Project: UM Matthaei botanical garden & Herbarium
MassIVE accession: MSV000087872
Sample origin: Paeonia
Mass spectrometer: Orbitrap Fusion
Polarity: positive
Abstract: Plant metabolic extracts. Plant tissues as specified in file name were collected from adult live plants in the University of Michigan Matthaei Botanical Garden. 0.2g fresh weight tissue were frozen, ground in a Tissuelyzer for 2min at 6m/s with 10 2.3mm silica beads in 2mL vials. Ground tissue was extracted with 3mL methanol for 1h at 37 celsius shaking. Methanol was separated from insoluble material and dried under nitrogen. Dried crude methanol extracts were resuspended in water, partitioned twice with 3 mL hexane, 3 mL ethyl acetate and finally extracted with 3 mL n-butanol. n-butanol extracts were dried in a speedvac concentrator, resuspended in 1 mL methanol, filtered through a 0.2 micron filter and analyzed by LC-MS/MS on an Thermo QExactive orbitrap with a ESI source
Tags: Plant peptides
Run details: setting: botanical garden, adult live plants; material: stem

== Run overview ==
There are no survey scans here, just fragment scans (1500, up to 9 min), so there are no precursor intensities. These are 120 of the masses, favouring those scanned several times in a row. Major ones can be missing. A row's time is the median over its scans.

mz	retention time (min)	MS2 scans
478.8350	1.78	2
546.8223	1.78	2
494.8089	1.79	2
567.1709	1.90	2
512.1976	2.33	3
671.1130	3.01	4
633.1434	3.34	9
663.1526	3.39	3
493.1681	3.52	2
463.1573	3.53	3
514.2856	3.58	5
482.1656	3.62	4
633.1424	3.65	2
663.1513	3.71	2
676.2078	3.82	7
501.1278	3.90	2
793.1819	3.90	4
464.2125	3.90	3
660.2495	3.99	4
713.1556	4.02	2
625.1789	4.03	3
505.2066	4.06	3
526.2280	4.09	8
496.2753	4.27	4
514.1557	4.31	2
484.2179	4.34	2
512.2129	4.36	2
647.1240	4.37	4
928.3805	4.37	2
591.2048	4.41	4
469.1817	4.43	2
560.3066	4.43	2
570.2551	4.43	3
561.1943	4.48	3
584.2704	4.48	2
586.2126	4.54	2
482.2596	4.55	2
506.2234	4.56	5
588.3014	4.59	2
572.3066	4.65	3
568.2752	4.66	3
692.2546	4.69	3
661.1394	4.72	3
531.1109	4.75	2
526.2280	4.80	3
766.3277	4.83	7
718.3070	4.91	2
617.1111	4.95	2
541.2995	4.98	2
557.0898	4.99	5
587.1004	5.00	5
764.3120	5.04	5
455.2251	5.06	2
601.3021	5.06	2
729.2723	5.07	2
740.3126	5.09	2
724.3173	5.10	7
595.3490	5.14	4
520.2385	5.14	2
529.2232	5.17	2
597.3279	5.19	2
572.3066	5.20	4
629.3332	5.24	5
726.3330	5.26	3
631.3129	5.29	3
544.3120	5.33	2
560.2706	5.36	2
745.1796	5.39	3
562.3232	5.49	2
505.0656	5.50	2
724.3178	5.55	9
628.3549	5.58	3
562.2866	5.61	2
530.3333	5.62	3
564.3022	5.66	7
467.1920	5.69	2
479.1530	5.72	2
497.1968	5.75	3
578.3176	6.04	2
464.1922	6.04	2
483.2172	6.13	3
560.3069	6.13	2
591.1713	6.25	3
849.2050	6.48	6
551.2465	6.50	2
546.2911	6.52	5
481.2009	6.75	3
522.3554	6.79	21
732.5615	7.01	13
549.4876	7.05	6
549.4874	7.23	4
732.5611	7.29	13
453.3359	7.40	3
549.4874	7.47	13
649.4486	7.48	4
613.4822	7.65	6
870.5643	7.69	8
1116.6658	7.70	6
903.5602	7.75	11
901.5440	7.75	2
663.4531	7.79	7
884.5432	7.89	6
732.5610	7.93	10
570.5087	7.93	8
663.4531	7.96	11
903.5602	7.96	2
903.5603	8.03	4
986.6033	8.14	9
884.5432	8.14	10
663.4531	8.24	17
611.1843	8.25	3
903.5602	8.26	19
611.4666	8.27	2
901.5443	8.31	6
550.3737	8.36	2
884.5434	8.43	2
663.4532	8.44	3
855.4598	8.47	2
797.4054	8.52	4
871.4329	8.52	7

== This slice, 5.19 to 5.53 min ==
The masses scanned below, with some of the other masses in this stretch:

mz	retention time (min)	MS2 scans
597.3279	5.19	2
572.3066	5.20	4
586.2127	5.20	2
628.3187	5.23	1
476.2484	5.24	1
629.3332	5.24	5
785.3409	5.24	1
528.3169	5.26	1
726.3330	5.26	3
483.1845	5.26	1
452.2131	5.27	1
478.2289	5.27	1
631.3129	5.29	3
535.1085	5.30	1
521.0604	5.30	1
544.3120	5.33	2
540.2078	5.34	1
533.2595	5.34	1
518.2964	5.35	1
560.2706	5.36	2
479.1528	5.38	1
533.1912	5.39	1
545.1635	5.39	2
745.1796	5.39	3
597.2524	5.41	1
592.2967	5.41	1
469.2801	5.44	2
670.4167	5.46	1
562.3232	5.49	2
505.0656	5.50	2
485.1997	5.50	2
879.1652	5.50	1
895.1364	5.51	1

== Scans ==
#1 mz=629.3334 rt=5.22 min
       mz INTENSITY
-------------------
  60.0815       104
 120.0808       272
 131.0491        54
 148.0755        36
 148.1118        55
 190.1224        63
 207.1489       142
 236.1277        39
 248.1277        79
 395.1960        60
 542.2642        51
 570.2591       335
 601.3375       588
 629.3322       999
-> Ion formula probably C36H45N4O6+.
Assigned peaks:
629.3322: C36H45N4O6+ (precursor)
601.3375: C35H45N4O5+ loss of CO
570.2591: C33H36N3O6+ loss of C3H9N
542.2642: C32H36N3O5+ loss of C4H9NO
395.1960: C23H27N2O4+
248.1277: C14H18NO3+
236.1277: C13H18NO3+
207.1489: C12H19N2O+
190.1224: C12H16NO+
148.1118: C10H14N+
148.0755: C9H10NO+
131.0491: C9H7O+
120.0808: C8H10N+
60.0815: C3H10N+

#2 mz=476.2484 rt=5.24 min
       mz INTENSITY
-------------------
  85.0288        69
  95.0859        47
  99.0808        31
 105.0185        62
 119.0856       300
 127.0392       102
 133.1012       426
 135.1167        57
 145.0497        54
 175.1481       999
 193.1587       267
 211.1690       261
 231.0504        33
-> Likely formula C22H34O10 ([M+NH4]+, ion C22H38NO10+).
Assigned peaks:
211.1690: C13H23O2+
193.1587: C13H21O+
175.1481: C13H19+
145.0497: C6H9O4+
135.1167: C10H15+
133.1012: C10H13+
127.0392: C6H7O3+
119.0856: C9H11+
105.0185: C3H5O4+
95.0859: C7H11+
85.0288: C4H5O2+
Structure candidates for C22H34O10 [M+NH4]+, most likely first:
CC1=CC(=O)CC(C)(C)C1CCC(C)OC1OC(COC(=O)CC(=O)O)C(O)C(O)C1O (38%)
CC(=O)CCC1=C(C)CC(OC2OC(COC(=O)CC(=O)O)C(O)C(O)C2O)CC1(C)C (in silico) (4%)
other (58%)

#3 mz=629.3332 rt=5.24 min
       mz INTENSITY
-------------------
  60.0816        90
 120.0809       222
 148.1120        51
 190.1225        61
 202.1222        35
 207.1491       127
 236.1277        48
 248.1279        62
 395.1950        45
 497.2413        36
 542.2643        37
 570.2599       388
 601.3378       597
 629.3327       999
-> Ion formula probably C36H45N4O6+.
Assigned peaks:
629.3327: C36H45N4O6+ (precursor)
601.3378: C35H45N4O5+ loss of CO
570.2599: C33H36N3O6+ loss of C3H9N
542.2643: C32H36N3O5+ loss of C4H9NO
497.2413: C26H33N4O6+
248.1279: C14H18NO3+
236.1277: C13H18NO3+
207.1491: C12H19N2O+
202.1222: C13H16NO+
190.1225: C12H16NO+
148.1120: C10H14N+
120.0809: C8H10N+
60.0816: C3H10N+

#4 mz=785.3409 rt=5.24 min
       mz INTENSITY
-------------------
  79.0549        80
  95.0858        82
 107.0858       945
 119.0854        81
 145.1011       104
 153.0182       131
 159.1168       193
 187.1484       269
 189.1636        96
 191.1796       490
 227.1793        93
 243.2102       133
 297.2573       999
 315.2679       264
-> By mass alone: 159.1168 C12H15+, 145.1011 C11H13+, 119.0854 C9H11+, 107.0858 C8H11+, 95.0858 C7H11+, 79.0549 C6H7+. No formula scored well. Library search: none.

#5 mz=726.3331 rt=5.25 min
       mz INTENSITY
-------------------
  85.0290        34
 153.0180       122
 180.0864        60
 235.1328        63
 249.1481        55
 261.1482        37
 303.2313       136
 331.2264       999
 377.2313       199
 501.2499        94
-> Formula candidates: C35H52NO15+ 0.69. The first would be C35H48O15 as [M+NH4]+. Assuming C35H52NO15+: fragment formulas: 501.2499 C28H37O8+, 377.2313 C22H33O5+, 331.2264 C21H31O3+, 303.2313 C20H31O2+, 249.1481 C15H21O3+, 235.1328 C14H19O3+, 180.0864 C6H14NO5+, 153.0180 C7H5O4+. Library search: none.

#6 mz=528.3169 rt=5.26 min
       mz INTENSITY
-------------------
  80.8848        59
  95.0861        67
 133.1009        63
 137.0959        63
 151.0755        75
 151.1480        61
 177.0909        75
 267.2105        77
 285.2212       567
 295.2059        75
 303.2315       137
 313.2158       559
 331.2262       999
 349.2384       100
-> Likely formula C27H42O9 ([M+NH4]+, ion C27H46NO9+).
Assigned peaks:
349.2384: C21H33O4+
331.2262: C21H31O3+
303.2315: C20H31O2+
285.2212: C20H29O+
267.2105: C20H27+
177.0909: C11H13O2+
151.1480: C11H19+
151.0755: C9H11O2+
137.0959: C9H13O+
133.1009: C10H13+
95.0861: C7H11+

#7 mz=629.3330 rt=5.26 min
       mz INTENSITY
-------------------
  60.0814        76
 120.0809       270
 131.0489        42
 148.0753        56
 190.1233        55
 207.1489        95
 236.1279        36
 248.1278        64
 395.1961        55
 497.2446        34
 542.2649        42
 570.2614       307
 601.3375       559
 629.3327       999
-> Ion formula probably C36H45N4O6+.
Assigned peaks:
629.3327: C36H45N4O6+ (precursor)
601.3375: C35H45N4O5+ loss of CO
570.2614: C33H36N3O6+ loss of C3H9N
542.2649: C32H36N3O5+ loss of C4H9NO
497.2446: C31H33N2O4+
395.1961: C23H27N2O4+
248.1278: C14H18NO3+
236.1279: C13H18NO3+
207.1489: C12H19N2O+
190.1233: C12H16NO+
148.0753: C9H10NO+
131.0489: C9H7O+
120.0809: C8H10N+
60.0814: C3H10N+

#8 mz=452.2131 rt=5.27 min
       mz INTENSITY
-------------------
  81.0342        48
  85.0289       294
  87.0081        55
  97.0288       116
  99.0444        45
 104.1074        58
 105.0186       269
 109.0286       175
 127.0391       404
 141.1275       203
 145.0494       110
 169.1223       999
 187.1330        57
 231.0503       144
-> Likely formula C19H30O11 ([M+NH4]+, ion C19H34NO11+).
Assigned peaks:
231.0503: C9H11O7+
187.1330: C10H19O3+
169.1223: C10H17O2+
145.0494: C6H9O4+
141.1275: C9H17O+
127.0391: C6H7O3+
109.0286: C6H5O2+
105.0186: C3H5O4+
99.0444: C5H7O2+
97.0288: C5H5O2+
87.0081: C3H3O3+
85.0289: C4H5O2+
81.0342: C5H5O+

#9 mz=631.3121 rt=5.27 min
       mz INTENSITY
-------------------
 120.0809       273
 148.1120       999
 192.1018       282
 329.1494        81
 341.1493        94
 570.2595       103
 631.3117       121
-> Likely formula C35H42N4O7 ([M+H]+, ion C35H43N4O7+).
Assigned peaks:
631.3117: C35H43N4O7+ (precursor)
570.2595: C33H36N3O6+ loss of C2H7NO
341.1493: C19H21N2O4+
329.1494: C18H21N2O4+
192.1018: C11H14NO2+
148.1120: C10H14N+
120.0809: C8H10N+

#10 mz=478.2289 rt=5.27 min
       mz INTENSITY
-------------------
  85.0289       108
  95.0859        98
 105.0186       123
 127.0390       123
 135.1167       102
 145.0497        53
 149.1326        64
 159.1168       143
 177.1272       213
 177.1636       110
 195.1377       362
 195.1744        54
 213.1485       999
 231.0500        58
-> Likely formula C21H32O11 ([M+NH4]+, ion C21H36NO11+).
Assigned peaks:
231.0500: C9H11O7+
213.1485: C12H21O3+
195.1744: C13H23O+
195.1377: C12H19O2+
177.1636: C13H21+
177.1272: C12H17O+
159.1168: C12H15+
149.1326: C11H17+
145.0497: C6H9O4+
135.1167: C10H15+
127.0390: C6H7O3+
105.0186: C3H5O4+
95.0859: C7H11+
85.0289: C4H5O2+

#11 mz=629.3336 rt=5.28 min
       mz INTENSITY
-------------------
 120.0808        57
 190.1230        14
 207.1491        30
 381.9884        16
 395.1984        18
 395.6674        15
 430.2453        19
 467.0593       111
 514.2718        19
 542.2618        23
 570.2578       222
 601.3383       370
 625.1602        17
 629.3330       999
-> Ion formula probably C36H45N4O6+.
Assigned peaks:
629.3330: C36H45N4O6+ (precursor)
601.3383: C35H45N4O5+ loss of CO
570.2578: C33H36N3O6+ loss of C3H9N
514.2718: C31H36N3O4+
395.1984: C23H27N2O4+
207.1491: C12H19N2O+
120.0808: C8H10N+

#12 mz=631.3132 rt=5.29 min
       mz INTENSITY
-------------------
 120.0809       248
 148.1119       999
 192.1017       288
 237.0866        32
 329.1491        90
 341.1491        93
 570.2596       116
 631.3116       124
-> Likely formula C35H42N4O7 ([M+H]+, ion C35H43N4O7+). Class: Carboxylic acids and derivatives.
Assigned peaks:
631.3116: C35H43N4O7+ (precursor)
570.2596: C33H36N3O6+ loss of C2H7NO
341.1491: C19H21N2O4+
329.1491: C18H21N2O4+
192.1017: C11H14NO2+
148.1119: C10H14N+
120.0809: C8H10N+

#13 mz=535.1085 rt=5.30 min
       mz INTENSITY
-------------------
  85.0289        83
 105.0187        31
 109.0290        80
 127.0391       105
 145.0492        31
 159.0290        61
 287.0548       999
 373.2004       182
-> Likely UNII-Y21Y84KXUM, O=C(O)CC(=O)OCC1OC(Oc2c(-c3ccc(O)cc3)oc3cc(O)cc(O)c3c2=O)C(O)C(O)C1O or a close isomer (C24H22O14, [M+H]+).
Assigned peaks:
287.0548: C15H11O6+
159.0290: C6H7O5+
127.0391: C6H7O3+
109.0290: C6H5O2+
85.0289: C4H5O2+

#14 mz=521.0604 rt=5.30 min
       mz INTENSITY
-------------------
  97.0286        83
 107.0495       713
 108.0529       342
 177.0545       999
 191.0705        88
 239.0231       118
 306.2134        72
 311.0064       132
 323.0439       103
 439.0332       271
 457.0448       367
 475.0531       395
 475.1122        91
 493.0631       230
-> Neutral losses: CH2O2 + H2O to 457.0448. By mass alone: 107.0495 C7H7O+, 97.0286 C5H5O2+. No formula scored well. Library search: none.

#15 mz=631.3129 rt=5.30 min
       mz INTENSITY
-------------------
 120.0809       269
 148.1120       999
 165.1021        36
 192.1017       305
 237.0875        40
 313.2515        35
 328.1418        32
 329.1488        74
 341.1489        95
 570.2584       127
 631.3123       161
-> Likely formula C35H42N4O7 ([M+H]+, ion C35H43N4O7+).
Assigned peaks:
631.3123: C35H43N4O7+ (precursor)
570.2584: C33H36N3O6+ loss of C2H7NO
341.1489: C19H21N2O4+
329.1488: C18H21N2O4+
192.1017: C11H14NO2+
148.1120: C10H14N+
120.0809: C8H10N+

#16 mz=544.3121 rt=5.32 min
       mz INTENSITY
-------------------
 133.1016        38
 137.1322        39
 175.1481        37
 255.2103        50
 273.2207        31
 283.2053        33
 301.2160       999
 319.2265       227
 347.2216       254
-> Likely formula C27H42O10 ([M+NH4]+, ion C27H46NO10+). Class: Prenol lipids.
Assigned peaks:
347.2216: C21H31O4+
319.2265: C20H31O3+
301.2160: C20H29O2+
255.2103: C19H27+

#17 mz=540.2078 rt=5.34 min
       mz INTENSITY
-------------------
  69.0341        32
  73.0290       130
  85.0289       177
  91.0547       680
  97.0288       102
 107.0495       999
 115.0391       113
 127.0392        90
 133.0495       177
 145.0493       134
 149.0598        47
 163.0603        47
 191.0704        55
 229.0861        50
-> Likely formula C25H30O12 ([M+NH4]+, ion C25H34NO12+).
Assigned peaks:
229.0861: C14H13O3+
191.0704: C11H11O3+
163.0603: C6H11O5+
149.0598: C9H9O2+
145.0493: C6H9O4+
133.0495: C5H9O4+
127.0392: C6H7O3+
115.0391: C5H7O3+
107.0495: C7H7O+
97.0288: C5H5O2+
91.0547: C7H7+
85.0289: C4H5O2+
73.0290: C3H5O2+

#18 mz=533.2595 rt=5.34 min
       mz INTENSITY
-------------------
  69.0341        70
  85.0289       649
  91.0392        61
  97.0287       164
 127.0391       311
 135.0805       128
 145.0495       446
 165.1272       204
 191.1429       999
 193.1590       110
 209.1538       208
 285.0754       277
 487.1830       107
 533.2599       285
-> The ion is C25H41O12+.
Assigned peaks:
533.2599: C25H41O12+ (precursor)
285.0754: C16H13O5+
209.1538: C13H21O2+
193.1590: C13H21O+
191.1429: C13H19O+
165.1272: C11H17O+
145.0495: C6H9O4+
135.0805: C9H11O+
127.0391: C6H7O3+
97.0287: C5H5O2+
91.0392: C3H7O3+
85.0289: C4H5O2+
69.0341: C4H5O+

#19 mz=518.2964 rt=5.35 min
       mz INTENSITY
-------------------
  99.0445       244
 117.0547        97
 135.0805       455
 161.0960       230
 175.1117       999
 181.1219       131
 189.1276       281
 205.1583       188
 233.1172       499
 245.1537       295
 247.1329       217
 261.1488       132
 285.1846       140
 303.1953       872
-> By mass alone: 117.0547 C5H9O3+, 99.0445 C5H7O2+. No formula scored well. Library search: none.

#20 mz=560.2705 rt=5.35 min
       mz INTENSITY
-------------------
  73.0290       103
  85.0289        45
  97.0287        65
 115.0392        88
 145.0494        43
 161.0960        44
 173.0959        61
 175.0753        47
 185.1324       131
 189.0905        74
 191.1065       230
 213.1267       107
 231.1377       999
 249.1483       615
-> Likely formula C26H38O12 ([M+NH4]+, ion C26H42NO12+). Class: Prenol lipids.
Assigned peaks:
249.1483: C15H21O3+
231.1377: C15H19O2+
213.1267: C15H17O+
191.1065: C12H15O2+
189.0905: C12H13O2+
185.1324: C14H17+
175.0753: C11H11O2+
173.0959: C12H13O+
161.0960: C11H13O+
145.0494: C6H9O4+
115.0392: C5H7O3+
97.0287: C5H5O2+
85.0289: C4H5O2+
73.0290: C3H5O2+

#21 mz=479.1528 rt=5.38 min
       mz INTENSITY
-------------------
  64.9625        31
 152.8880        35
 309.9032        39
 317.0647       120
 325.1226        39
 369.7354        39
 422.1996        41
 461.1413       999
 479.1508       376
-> Ion formula probably C21H28NaO11+.
Assigned peaks:
479.1508: C21H28NaO11+ (precursor)
461.1413: C21H26NaO10+ loss of H2O
317.0647: C14H14NaO7+

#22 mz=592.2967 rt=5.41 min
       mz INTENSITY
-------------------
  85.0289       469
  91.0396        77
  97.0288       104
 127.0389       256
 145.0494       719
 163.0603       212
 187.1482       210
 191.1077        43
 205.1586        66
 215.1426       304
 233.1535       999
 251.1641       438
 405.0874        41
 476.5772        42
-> Likely formula C27H42O13 ([M+NH4]+, ion C27H46NO13+).
Assigned peaks:
251.1641: C15H23O3+
233.1535: C15H21O2+
215.1426: C15H19O+
205.1586: C14H21O+
191.1077: C12H15O2+
187.1482: C14H19+
163.0603: C6H11O5+
145.0494: C6H9O4+
127.0389: C6H7O3+
97.0288: C5H5O2+
91.0396: C3H7O3+
85.0289: C4H5O2+

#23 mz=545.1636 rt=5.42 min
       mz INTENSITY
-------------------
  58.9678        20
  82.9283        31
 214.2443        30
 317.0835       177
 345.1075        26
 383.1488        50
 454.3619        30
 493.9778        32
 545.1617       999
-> Elutes with scan 17, and together they fit one molecule, C25H30O12, as [M+NH4]+ there and [M+Na]+ here. So this ion is probably C25H30NaO12+.
Assigned peaks:
545.1617: C25H30NaO12+ (precursor)
317.0835: C11H18NaO9+

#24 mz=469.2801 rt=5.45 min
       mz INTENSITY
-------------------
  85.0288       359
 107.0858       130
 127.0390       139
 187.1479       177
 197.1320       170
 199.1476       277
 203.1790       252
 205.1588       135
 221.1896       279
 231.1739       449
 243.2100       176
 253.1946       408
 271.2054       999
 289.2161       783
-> Ion formula probably C25H41O8+.
Assigned peaks:
289.2161: C19H29O2+
271.2054: C19H27O+
253.1946: C19H25+
243.2100: C18H27+
231.1739: C16H23O+
221.1896: C15H25O+
205.1588: C14H21O+
203.1790: C15H23+
199.1476: C15H19+
197.1320: C15H17+
187.1479: C14H19+
127.0390: C6H7O3+
107.0858: C8H11+
85.0288: C4H5O2+

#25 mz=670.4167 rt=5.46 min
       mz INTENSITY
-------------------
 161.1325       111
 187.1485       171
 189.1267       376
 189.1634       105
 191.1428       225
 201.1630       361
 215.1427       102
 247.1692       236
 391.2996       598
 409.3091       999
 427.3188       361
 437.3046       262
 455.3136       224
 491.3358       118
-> The ion is C35H60NO11+.

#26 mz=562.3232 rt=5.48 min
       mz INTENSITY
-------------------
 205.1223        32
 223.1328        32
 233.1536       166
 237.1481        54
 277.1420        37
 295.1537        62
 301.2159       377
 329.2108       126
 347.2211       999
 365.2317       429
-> Likely formula C27H44O11 ([M+NH4]+, ion C27H48NO11+). Some main peaks are unassigned, so the spectrum may be mixed.

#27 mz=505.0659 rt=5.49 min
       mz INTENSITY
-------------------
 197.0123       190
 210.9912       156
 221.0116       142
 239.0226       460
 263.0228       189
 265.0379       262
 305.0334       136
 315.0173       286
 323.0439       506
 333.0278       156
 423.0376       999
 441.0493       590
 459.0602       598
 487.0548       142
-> Neutral losses: H2O to 487.0548, CH2O2 to 459.0602, CH2O2 + H2O to 441.0493. Formula candidates: C20H17N4O10S+ 0.24. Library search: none.

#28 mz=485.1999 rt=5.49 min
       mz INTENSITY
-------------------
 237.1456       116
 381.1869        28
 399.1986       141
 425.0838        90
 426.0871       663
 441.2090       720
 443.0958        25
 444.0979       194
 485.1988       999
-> Ion formula probably C21H34NaO11+.
Assigned peaks:
485.1988: C21H34NaO11+ (precursor)
441.2090: C20H34NaO9+ loss of CO2
399.1986: C18H32NaO8+ loss of C3H2O3
237.1456: C12H22NaO3+

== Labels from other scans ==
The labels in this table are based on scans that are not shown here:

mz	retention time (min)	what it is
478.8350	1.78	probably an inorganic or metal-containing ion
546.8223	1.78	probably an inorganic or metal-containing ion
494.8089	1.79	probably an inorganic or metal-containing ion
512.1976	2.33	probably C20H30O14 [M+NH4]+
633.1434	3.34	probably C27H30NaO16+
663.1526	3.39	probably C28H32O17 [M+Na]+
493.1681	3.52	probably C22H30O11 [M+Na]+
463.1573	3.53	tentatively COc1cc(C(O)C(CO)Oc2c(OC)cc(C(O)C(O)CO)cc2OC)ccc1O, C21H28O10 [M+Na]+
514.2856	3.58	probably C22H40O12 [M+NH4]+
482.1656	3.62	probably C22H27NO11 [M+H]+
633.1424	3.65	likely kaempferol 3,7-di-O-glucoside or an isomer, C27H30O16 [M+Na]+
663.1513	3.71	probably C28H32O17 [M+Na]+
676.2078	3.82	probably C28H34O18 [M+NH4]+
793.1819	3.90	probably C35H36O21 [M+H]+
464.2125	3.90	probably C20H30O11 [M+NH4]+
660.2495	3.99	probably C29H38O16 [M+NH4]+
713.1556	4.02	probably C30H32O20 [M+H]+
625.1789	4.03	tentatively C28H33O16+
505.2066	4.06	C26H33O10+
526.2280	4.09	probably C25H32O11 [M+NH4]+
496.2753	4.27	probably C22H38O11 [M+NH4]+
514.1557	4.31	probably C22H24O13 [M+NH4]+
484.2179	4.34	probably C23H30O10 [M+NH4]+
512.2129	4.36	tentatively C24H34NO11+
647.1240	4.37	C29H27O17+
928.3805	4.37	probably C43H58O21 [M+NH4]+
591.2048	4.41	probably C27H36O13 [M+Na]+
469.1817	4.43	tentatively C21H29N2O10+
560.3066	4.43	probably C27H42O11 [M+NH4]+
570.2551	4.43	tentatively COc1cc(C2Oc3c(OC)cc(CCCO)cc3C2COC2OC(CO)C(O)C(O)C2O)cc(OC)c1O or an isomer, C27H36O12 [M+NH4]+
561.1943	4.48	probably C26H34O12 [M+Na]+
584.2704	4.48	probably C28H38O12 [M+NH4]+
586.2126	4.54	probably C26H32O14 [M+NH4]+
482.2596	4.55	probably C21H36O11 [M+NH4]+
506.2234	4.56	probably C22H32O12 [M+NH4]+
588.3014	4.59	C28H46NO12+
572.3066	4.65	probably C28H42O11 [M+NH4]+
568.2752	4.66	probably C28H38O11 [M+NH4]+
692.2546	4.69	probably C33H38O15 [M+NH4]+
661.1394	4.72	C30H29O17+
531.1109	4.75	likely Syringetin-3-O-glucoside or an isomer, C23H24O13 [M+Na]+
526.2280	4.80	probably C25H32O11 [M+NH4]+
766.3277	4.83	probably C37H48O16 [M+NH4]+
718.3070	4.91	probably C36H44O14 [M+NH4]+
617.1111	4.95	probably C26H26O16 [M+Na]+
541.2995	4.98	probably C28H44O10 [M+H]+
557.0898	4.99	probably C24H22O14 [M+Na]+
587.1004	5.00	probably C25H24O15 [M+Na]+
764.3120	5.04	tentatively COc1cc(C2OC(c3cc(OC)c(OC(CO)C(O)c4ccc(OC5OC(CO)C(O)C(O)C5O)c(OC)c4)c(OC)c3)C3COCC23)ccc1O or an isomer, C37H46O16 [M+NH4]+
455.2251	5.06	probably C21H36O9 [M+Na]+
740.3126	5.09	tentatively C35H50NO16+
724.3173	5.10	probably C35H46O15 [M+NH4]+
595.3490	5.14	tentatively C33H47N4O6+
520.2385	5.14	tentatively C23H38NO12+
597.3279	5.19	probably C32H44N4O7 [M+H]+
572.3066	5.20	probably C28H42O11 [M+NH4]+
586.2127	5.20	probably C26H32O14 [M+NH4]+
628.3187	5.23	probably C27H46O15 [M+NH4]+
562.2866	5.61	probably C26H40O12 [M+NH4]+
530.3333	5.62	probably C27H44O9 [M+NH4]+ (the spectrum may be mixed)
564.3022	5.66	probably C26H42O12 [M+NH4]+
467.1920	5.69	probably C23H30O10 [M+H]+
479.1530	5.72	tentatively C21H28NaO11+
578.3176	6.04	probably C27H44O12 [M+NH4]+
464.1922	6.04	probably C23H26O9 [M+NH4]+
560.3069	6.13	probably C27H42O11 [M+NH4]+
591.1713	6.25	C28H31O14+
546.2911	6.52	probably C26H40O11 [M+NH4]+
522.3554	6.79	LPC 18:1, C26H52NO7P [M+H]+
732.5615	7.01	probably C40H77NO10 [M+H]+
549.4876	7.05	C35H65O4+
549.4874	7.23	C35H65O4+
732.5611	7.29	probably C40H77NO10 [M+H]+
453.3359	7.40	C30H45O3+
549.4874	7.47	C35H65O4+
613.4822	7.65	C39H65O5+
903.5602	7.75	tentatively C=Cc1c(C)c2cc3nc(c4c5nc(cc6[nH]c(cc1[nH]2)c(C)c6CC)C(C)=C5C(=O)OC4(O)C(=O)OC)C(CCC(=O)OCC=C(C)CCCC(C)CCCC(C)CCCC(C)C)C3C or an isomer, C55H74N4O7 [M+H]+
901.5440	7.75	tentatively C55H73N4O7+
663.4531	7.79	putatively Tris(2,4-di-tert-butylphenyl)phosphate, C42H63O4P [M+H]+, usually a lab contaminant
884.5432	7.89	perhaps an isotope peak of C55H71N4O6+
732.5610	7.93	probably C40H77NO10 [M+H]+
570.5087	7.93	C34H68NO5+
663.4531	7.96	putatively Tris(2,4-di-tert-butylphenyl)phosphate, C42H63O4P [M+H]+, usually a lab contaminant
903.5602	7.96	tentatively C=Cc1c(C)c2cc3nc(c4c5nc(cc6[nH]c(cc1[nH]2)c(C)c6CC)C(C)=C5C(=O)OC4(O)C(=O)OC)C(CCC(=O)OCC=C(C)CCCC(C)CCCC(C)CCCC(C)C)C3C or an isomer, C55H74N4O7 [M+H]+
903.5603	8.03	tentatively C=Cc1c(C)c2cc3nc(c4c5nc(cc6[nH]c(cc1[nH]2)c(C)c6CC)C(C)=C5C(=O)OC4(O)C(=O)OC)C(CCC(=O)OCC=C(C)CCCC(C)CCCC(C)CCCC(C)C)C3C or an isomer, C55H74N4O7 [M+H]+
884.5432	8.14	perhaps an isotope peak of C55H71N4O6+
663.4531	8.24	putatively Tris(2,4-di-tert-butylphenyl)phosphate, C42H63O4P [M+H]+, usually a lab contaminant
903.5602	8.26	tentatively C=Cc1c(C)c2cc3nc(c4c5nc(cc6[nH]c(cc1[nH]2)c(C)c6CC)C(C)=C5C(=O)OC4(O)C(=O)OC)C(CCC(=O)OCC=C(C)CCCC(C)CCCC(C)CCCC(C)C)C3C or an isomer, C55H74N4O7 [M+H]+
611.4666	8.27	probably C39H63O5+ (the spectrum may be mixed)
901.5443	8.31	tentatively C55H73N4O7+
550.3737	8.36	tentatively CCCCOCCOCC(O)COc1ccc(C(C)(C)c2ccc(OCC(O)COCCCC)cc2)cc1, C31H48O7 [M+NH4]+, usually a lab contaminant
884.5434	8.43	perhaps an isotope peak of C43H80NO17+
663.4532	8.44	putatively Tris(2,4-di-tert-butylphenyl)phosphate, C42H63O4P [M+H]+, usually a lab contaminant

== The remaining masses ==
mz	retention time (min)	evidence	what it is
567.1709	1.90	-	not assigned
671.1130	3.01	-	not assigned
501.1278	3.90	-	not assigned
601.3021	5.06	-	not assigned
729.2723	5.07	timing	probably [M+Na]+ of the molecule that gives 724.3173 (C35H46O15)
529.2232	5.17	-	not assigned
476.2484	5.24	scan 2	probably C22H34O10 [M+NH4]+
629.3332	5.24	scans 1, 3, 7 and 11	tentatively C36H45N4O6+
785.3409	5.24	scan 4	not assigned
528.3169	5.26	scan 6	probably C27H42O9 [M+NH4]+
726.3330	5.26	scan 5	not assigned
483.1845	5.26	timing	probably [M+Na]+ of the molecule that gives 478.2289 (C21H32O11)
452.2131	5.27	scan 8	probably C19H30O11 [M+NH4]+
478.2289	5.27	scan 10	probably C21H32O11 [M+NH4]+
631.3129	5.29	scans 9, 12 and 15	probably C35H42N4O7 [M+H]+
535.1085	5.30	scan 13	likely UNII-Y21Y84KXUM or an isomer, C24H22O14 [M+H]+
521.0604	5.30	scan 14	not assigned
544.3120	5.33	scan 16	probably C27H42O10 [M+NH4]+
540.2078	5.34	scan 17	probably C25H30O12 [M+NH4]+
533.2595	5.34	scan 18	C25H41O12+
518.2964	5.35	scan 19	not assigned
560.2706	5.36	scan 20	probably C26H38O12 [M+NH4]+
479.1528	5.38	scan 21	tentatively C21H28NaO11+
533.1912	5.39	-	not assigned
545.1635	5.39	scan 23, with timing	probably [M+Na]+ of the molecule that gives 540.2078 (C25H30O12)
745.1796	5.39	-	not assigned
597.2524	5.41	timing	probably [M+Na]+ of the molecule that gives 592.2967 (C27H42O13)
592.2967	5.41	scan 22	probably C27H42O13 [M+NH4]+
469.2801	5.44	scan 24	tentatively C25H41O8+
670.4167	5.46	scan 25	probably C35H60NO11+
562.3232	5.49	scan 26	probably C27H44O11 [M+NH4]+ (the spectrum may be mixed)
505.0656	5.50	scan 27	not assigned
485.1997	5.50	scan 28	tentatively C21H34NaO11+
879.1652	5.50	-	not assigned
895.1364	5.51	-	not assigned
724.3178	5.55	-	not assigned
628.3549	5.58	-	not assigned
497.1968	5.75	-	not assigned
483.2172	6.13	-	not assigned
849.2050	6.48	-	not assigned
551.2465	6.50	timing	probably [M+Na]+ of the molecule that gives 546.2911 (C26H40O11)
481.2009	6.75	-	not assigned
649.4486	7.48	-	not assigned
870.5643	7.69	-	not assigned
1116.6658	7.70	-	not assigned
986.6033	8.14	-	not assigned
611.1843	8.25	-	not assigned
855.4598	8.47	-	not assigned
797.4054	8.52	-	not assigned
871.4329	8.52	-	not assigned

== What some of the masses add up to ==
- At 5.10 min, 2 masses probably come from one molecule, C35H46O15: 724.3173 [M+NH4]+ and 729.2723 [M+Na]+.
- At 5.27 min, 2 masses probably come from one molecule, C21H32O11: 478.2289 [M+NH4]+ and 483.1845 [M+Na]+.
- At 5.34 min, 2 masses probably come from one molecule, C25H30O12: 540.2078 [M+NH4]+ and 545.1635 [M+Na]+.
- At 5.41 min, 2 masses probably come from one molecule, C27H42O13: 592.2967 [M+NH4]+ and 597.2524 [M+Na]+.
- At 6.52 min, 2 masses probably come from one molecule, C26H40O11: 546.2911 [M+NH4]+ and 551.2465 [M+Na]+.